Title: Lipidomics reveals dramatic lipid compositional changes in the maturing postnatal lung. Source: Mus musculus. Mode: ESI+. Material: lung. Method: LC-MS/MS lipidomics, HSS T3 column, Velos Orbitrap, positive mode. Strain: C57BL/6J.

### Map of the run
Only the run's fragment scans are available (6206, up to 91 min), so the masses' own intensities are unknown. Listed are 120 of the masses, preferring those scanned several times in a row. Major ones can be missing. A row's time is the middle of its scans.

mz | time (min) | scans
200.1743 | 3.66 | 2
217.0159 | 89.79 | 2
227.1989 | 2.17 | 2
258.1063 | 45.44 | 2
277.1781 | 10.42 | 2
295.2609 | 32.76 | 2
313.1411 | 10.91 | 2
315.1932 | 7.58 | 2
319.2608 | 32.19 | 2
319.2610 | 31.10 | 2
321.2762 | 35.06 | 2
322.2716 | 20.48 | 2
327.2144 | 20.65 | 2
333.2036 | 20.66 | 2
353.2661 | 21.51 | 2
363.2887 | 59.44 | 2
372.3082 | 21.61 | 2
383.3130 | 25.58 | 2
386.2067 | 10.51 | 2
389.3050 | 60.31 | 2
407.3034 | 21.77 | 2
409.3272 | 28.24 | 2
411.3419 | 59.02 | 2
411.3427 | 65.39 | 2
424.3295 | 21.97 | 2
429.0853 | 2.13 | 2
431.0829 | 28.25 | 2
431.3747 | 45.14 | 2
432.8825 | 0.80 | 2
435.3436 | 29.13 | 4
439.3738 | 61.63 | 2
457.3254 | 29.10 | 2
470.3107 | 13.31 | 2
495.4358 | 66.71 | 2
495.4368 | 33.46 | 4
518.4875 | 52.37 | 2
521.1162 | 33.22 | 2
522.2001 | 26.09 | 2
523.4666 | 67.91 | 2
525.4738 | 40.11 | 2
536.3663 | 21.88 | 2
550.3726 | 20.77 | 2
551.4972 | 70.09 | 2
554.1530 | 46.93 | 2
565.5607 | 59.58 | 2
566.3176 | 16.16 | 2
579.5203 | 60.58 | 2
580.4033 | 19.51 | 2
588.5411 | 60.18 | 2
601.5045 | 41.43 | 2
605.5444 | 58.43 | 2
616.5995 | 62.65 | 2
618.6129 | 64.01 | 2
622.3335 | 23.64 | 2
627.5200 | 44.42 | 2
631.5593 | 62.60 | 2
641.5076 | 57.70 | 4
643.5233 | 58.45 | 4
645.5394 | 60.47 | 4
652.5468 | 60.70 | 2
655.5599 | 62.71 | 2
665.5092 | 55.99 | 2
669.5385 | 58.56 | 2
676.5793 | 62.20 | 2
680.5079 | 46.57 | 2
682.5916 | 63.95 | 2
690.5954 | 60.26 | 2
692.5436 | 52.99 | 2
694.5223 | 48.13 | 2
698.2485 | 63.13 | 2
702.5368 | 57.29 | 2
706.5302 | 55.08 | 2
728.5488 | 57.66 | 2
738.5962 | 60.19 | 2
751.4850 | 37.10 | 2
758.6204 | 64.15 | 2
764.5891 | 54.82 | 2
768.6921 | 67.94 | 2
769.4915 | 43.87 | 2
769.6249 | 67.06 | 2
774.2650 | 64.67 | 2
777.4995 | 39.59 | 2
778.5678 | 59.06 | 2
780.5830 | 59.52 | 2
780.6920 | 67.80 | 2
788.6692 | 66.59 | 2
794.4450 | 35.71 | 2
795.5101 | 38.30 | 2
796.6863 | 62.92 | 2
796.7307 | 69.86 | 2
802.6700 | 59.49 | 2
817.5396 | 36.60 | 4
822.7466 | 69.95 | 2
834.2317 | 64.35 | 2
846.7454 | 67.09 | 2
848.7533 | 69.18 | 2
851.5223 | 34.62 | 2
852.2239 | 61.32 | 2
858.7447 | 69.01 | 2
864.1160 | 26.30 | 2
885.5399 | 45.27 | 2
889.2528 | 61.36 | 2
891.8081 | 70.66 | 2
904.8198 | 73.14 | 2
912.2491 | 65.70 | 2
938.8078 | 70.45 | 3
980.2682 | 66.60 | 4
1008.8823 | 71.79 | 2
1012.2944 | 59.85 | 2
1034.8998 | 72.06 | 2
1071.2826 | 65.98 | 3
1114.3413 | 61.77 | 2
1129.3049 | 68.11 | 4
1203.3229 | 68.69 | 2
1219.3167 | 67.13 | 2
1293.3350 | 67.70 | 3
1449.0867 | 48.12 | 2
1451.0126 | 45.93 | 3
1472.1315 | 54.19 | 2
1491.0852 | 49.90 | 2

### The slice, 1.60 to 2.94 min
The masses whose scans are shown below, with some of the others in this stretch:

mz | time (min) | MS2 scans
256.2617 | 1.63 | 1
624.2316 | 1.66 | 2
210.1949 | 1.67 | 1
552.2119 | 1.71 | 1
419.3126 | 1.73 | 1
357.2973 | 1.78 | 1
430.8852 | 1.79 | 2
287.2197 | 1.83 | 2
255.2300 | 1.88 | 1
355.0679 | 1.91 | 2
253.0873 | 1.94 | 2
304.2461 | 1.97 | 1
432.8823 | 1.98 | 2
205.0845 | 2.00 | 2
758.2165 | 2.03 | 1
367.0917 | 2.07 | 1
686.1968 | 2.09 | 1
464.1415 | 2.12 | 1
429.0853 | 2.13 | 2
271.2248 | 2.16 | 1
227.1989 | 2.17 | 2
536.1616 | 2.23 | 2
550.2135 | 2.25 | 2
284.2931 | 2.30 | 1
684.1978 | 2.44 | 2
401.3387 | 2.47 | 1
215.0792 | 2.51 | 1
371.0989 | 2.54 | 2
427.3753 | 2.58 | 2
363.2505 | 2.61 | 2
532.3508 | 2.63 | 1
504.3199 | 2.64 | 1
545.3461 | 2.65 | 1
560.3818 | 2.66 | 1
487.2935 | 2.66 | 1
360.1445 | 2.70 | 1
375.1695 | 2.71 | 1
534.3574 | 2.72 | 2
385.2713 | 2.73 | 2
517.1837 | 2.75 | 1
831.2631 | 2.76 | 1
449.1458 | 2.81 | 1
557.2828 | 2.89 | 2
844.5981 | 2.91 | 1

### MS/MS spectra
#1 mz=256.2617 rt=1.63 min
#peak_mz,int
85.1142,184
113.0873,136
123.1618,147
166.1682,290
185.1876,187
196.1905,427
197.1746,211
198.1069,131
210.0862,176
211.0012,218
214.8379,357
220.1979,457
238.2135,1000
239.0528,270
Best ion formula, uncertain: C16H34NO+. Much of the strong signal is not assigned to this ion.

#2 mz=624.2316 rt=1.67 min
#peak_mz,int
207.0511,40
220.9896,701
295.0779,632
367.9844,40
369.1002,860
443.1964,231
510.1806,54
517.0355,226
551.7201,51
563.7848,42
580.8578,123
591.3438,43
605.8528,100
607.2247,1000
Likely siloxane background ion. A better scan would help confirm this. Confidence 0.93.

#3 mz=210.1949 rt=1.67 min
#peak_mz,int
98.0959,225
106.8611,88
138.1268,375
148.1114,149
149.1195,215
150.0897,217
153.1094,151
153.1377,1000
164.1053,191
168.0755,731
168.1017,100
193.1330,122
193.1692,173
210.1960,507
Best ion formula, uncertain: C12H24N3+. Confidence 0.56.
Peaks: 210.1960 C12H24N3+ (precursor); 193.1692 C12H21N2+ loss of NH3; 153.1377 C9H17N2+ loss of C3H7N; 149.1195 C10H15N+•; 138.1268 C9H16N+ loss of C3H8N2; 98.0959 C6H12N+

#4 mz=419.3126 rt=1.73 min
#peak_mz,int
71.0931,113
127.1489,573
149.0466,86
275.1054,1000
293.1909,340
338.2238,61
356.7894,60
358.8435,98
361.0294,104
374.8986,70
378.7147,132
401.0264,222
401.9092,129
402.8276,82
Best ion formula, uncertain: C26H43O4+. A better scan would help confirm this. Much of the strong signal is not assigned to this ion.

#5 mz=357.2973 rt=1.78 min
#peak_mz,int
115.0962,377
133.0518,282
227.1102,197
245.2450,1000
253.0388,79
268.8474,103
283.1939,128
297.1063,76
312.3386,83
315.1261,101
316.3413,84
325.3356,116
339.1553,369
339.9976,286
Best ion formula, uncertain: C21H41O4+. Much of the strong signal is not assigned to this ion.

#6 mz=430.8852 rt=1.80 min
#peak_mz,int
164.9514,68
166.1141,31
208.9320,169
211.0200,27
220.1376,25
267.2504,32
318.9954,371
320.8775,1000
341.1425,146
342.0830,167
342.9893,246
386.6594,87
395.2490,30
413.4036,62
Likely inorganic or metal-containing ion. A better scan would help confirm this. Confidence 0.78.

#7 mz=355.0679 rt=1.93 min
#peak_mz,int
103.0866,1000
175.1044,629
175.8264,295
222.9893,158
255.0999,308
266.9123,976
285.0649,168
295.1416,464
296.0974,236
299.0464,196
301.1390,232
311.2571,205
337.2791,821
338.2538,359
Likely siloxane background ion. A better scan would help confirm this. Confidence 0.93.

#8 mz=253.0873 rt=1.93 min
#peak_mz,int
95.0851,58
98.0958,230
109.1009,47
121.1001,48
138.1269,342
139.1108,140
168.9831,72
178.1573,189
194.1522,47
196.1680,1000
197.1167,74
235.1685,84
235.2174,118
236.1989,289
By mass alone: 95.0851 C7H11+.

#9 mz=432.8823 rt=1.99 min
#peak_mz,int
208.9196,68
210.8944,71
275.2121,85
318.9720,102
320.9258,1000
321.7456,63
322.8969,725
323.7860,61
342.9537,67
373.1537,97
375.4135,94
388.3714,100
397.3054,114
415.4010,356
Likely inorganic or metal-containing ion. A better scan would help confirm this. Confidence 0.78.

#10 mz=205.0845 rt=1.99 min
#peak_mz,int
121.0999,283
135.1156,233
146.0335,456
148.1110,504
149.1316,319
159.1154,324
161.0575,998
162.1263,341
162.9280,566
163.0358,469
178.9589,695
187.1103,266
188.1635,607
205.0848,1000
Best ion formula, uncertain: C12H13O3+. The call may need more than this one scan.

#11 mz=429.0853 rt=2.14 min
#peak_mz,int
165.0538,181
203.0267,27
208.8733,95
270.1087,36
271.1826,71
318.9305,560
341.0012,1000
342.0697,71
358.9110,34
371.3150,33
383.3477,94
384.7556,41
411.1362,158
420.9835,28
Likely siloxane background ion. A better scan would help confirm this. Confidence 0.93.

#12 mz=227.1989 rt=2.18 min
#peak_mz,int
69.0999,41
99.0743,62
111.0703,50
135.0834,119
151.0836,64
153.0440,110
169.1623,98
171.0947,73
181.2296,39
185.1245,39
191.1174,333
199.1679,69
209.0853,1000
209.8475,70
Ion formula C14H27O2+; adduct and structure open. A better scan would help confirm this. Much of the strong signal is not assigned to this ion.

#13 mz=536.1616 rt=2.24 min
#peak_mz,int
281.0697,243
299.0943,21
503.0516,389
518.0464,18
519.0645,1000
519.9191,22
Likely siloxane background ion. A better scan would help confirm this. Confidence 0.93.

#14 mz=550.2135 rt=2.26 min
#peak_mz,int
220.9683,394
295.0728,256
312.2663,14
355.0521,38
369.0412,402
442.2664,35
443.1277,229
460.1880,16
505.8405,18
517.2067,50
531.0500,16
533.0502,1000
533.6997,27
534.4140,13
Likely siloxane background ion. A better scan would help confirm this. Confidence 0.93.

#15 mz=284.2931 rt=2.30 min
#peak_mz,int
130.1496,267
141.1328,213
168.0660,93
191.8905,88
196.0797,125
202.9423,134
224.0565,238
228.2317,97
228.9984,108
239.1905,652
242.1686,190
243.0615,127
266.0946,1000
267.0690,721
Best ion formula, uncertain: C18H38NO+. Much of the strong signal is not assigned to this ion.

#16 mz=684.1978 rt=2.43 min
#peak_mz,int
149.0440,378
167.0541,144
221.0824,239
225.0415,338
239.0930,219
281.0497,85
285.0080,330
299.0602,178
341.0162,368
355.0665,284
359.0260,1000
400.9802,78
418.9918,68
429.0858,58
Likely siloxane background ion. Confidence 0.95.

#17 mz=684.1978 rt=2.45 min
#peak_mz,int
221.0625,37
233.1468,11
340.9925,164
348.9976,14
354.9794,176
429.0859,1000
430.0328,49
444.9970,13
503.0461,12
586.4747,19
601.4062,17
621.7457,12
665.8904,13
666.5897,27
Likely siloxane background ion. A better scan would help confirm this. Confidence 0.93.

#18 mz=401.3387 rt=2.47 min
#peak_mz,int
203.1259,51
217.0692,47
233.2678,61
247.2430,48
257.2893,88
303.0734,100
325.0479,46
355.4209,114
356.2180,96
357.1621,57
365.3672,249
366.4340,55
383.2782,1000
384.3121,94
Ion formula C27H45O2+; adduct and structure open. A better scan would help confirm this. Much of the strong signal is not assigned to this ion.

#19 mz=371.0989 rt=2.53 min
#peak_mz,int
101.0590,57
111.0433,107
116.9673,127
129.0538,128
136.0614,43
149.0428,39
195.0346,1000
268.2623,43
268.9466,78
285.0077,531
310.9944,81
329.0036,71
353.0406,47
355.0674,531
Likely siloxane background ion. Confidence 0.95.

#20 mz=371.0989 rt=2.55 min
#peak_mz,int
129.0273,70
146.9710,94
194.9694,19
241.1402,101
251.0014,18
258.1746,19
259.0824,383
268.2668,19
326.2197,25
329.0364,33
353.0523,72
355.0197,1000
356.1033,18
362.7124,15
Likely siloxane background ion. A better scan would help confirm this. Confidence 0.93.

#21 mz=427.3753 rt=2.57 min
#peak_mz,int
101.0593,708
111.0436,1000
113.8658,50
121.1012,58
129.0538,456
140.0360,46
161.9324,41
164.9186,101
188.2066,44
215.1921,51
Likely formula C26H50O4 ([M+H]+, ion C26H51O4+). Confidence 0.98.
Candidates for C26H50O4 [M+H]+, with the chance of each: bis(8-methylnonyl) hexanedioate, CC(C)CCCCCCCOC(=O)CCCCC(=O)OCCCCCCCC(C)C: 0.21; didecyl hexanedioate, CCCCCCCCCCOC(=O)CCCCC(=O)OCCCCCCCCCC: 0.08; bis(5-methyl-2-propan-2-ylhexyl) hexanedioate, CC(C)CCC(COC(=O)CCCCC(=O)OCC(CCC(C)C)C(C)C)C(C)C: 0.03; something else: 0.68
Peaks: 129.0538 C6H9O3+; 121.1012 C9H13+; 111.0436 C6H7O2+; 101.0593 C5H9O2+

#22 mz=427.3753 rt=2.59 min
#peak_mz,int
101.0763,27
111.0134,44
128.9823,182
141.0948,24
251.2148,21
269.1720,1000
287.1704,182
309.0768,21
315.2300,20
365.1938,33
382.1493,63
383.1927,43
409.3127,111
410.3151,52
Ion formula C26H51O4+; adduct and structure open. A better scan would help confirm this. Much of the strong signal is not assigned to this ion.

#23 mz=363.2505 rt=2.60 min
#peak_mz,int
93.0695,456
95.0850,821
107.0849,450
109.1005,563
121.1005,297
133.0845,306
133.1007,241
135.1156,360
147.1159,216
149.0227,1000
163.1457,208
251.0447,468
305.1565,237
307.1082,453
Ion formula C22H35O4+; adduct and structure open. Confidence 0.97.
Peaks: 149.0227 C8H5O3+; 147.1159 C11H15+; 135.1156 C10H15+; 133.1007 C10H13+; 121.1005 C9H13+; 109.1005 C8H13+; 107.0849 C8H11+; 95.0850 C7H11+; 93.0695 C7H9+

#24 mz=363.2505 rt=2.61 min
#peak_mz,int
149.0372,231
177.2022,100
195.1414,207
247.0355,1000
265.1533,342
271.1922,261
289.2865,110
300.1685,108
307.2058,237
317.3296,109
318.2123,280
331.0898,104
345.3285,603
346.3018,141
Ion formula C22H35O4+; adduct and structure open. A better scan would help confirm this. Much of the strong signal is not assigned to this ion.

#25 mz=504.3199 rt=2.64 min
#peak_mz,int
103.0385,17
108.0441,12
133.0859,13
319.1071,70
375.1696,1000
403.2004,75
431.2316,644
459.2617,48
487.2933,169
Best ion formula, uncertain: C29H47NO4P+. Confidence 0.59.
Candidates for C29H43O4P [M+NH4]+, with the chance of each: CC(C)(C)c1cc2c(c(C(C)(C)C)c1)OP(=O)(O)Oc1c(cc(C(C)(C)C)cc1C(C)(C)C)C2: 0.29; something else: 0.71
Peaks: 487.2933 C29H44O4P+ loss of NH3; 459.2617 C27H40O4P+ loss of C2H7N; 431.2316 C25H36O4P+ loss of C4H11N; 403.2004 C23H32O4P+; 375.1696 C21H28O4P+; 319.1071 C17H20O4P+

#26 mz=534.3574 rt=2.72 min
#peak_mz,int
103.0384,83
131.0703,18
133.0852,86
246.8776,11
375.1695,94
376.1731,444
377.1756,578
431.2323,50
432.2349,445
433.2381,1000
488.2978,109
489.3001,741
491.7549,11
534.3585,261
Formula candidates: C31H52NO4S+, score 0.16; C25H53NNaO9+, score 0.14. Precursor loses C2H7N to 489.3001. By mass alone: 103.0384 C4H7O3+.

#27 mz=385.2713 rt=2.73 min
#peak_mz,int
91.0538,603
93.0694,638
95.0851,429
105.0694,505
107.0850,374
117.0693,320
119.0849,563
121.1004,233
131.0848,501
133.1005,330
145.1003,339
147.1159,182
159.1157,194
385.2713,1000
Ion formula C25H37O3+; adduct and structure open. Confidence 1.00.
Peaks: 385.2713 C25H37O3+ (precursor); 159.1157 C12H15+; 147.1159 C11H15+; 145.1003 C11H13+; 133.1005 C10H13+; 131.0848 C10H11+; 121.1004 C9H13+; 119.0849 C9H11+; 117.0693 C9H9+; 107.0850 C8H11+; 105.0694 C8H9+; 95.0851 C7H11+; 93.0694 C7H9+; 91.0538 C7H7+

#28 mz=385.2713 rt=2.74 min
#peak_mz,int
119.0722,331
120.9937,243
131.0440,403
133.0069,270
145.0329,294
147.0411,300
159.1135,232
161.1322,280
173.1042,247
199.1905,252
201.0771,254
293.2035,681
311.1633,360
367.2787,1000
Ion formula C25H37O3+; adduct and structure open. A better scan would help confirm this. Much of the strong signal is not assigned to this ion.

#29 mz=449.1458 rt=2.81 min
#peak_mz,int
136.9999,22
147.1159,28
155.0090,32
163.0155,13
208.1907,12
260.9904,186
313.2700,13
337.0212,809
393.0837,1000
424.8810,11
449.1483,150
Tentatively CC(C)(C)c1ccc(OP2(=O)OCC3(COP(=O)(O)OC3)CO2)c(C(C)(C)C)c1 (C19H30O8P2, [M+H]+). Confidence 0.51.
Candidates for C19H30O8P2 [M+H]+, with the chance of each: CC(C)(C)c1ccc(OP2(=O)OCC3(COP(=O)(O)OC3)CO2)c(C(C)(C)C)c1: 0.51; something else: 0.49
Peaks: 449.1483 C19H31O8P2+ (precursor); 393.0837 C15H23O8P2+ loss of C4H8; 337.0212 C11H15O8P2+; 260.9904 C5H11O8P2+

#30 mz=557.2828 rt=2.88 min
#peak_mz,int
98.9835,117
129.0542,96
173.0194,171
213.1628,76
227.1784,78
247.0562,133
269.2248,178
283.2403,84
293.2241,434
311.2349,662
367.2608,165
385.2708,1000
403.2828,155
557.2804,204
Probably LPG 22:6, C28H45O9P, as [M+H]+. Confidence 0.84.
Peaks: 557.2804 C28H46O9P+ (precursor); 403.2828 C25H39O4+; 367.2608 C25H35O2+; 311.2349 C22H31O+; 293.2241 C22H29+; 283.2403 C21H31+; 269.2248 C20H29+; 247.0562 C6H16O8P+; 227.1784 C17H23+; 213.1628 C16H21+; 173.0194 C3H10O6P+; 129.0542 C6H9O3+; 98.9835 H4O4P+

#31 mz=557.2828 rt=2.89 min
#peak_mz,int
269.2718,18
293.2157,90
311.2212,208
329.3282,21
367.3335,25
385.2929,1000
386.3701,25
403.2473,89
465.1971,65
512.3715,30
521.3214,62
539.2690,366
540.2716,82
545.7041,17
Probably LPG 22:6, C28H45O9P, as [M+H]+. A better scan would help confirm this. Confidence 0.79.
Peaks: 403.2473 C24H35O5+; 385.2929 C22H41O5+; 311.2212 C18H31O4+

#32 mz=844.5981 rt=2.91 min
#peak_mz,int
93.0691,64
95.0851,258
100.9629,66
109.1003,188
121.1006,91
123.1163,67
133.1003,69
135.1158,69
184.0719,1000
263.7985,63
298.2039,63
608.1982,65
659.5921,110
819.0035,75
Likely formula C46H86NO10P ([M+H]+, ion C46H87NO10P+). Confidence 0.76.
Peaks: 659.5921 C43H79O4+; 184.0719 C5H15NO4P+; 135.1158 C10H15+; 133.1003 C10H13+; 123.1163 C9H15+; 121.1006 C9H13+; 109.1003 C8H13+; 95.0851 C7H11+; 93.0691 C7H9+

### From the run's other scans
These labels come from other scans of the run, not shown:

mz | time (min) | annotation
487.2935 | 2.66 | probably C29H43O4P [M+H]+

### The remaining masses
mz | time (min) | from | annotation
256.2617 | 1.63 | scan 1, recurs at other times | tentatively C16H34NO+ (the spectrum may be mixed) (perhaps background, or a peak's tail)
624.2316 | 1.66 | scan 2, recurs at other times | probably a siloxane background ion (perhaps background, or a peak's tail)
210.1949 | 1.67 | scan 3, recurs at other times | tentatively C12H24N3+ (perhaps background, or a peak's tail)
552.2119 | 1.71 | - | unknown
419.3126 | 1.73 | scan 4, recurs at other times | tentatively C26H43O4+ (the spectrum may be mixed) (perhaps background, or a peak's tail)
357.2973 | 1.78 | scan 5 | tentatively C21H41O4+ (the spectrum may be mixed)
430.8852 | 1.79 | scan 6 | probably an inorganic or metal-containing ion
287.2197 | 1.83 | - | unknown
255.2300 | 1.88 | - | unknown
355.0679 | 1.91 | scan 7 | probably a siloxane background ion
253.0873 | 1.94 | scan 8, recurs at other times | unknown (perhaps background, or a peak's tail)
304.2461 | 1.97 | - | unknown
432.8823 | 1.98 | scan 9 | probably an inorganic or metal-containing ion
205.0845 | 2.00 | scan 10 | tentatively C12H13O3+
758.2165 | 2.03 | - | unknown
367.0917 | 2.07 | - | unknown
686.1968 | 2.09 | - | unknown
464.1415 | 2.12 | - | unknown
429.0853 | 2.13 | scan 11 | probably a siloxane background ion
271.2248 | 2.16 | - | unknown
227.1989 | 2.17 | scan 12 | probably C14H27O2+ (the spectrum may be mixed)
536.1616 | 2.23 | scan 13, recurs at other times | probably a siloxane background ion (perhaps background, or a peak's tail)
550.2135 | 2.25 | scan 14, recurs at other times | probably a siloxane background ion (perhaps background, or a peak's tail)
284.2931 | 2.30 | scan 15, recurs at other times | tentatively C18H38NO+ (the spectrum may be mixed) (perhaps background, or a peak's tail)
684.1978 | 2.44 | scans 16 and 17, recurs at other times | probably a siloxane background ion (perhaps background, or a peak's tail)
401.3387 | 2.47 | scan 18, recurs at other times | probably C27H45O2+ (the spectrum may be mixed) (perhaps background, or a peak's tail)
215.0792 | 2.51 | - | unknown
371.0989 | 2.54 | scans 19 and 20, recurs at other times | probably a siloxane background ion (perhaps background, or a peak's tail)
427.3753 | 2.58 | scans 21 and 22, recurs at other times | probably C26H50O4 [M+H]+ (perhaps background, or a peak's tail)
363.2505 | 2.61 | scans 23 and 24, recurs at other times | C22H35O4+ (perhaps background, or a peak's tail)
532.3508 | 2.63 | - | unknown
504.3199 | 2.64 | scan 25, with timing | probably [M+NH4]+ of the molecule that gives 487.2935 (C29H43O4P)
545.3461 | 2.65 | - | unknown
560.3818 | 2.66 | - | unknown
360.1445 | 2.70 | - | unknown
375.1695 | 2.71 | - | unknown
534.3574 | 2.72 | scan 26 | unknown
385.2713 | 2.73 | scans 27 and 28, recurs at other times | C25H37O3+ (perhaps background, or a peak's tail)
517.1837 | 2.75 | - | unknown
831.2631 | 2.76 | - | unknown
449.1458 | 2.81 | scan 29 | tentatively CC(C)(C)c1ccc(OP2(=O)OCC3(COP(=O)(O)OC3)CO2)c(C(C)(C)C)c1, C19H30O8P2 [M+H]+, usually a lab contaminant
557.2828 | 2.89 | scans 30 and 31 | likely LPG 22:6, C28H45O9P [M+H]+
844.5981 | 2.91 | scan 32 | probably C46H86NO10P [M+H]+

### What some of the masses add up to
- At 2.66 min, 2 masses probably come from one molecule, C29H43O4P: 487.2935 [M+H]+ and 504.3199 [M+NH4]+.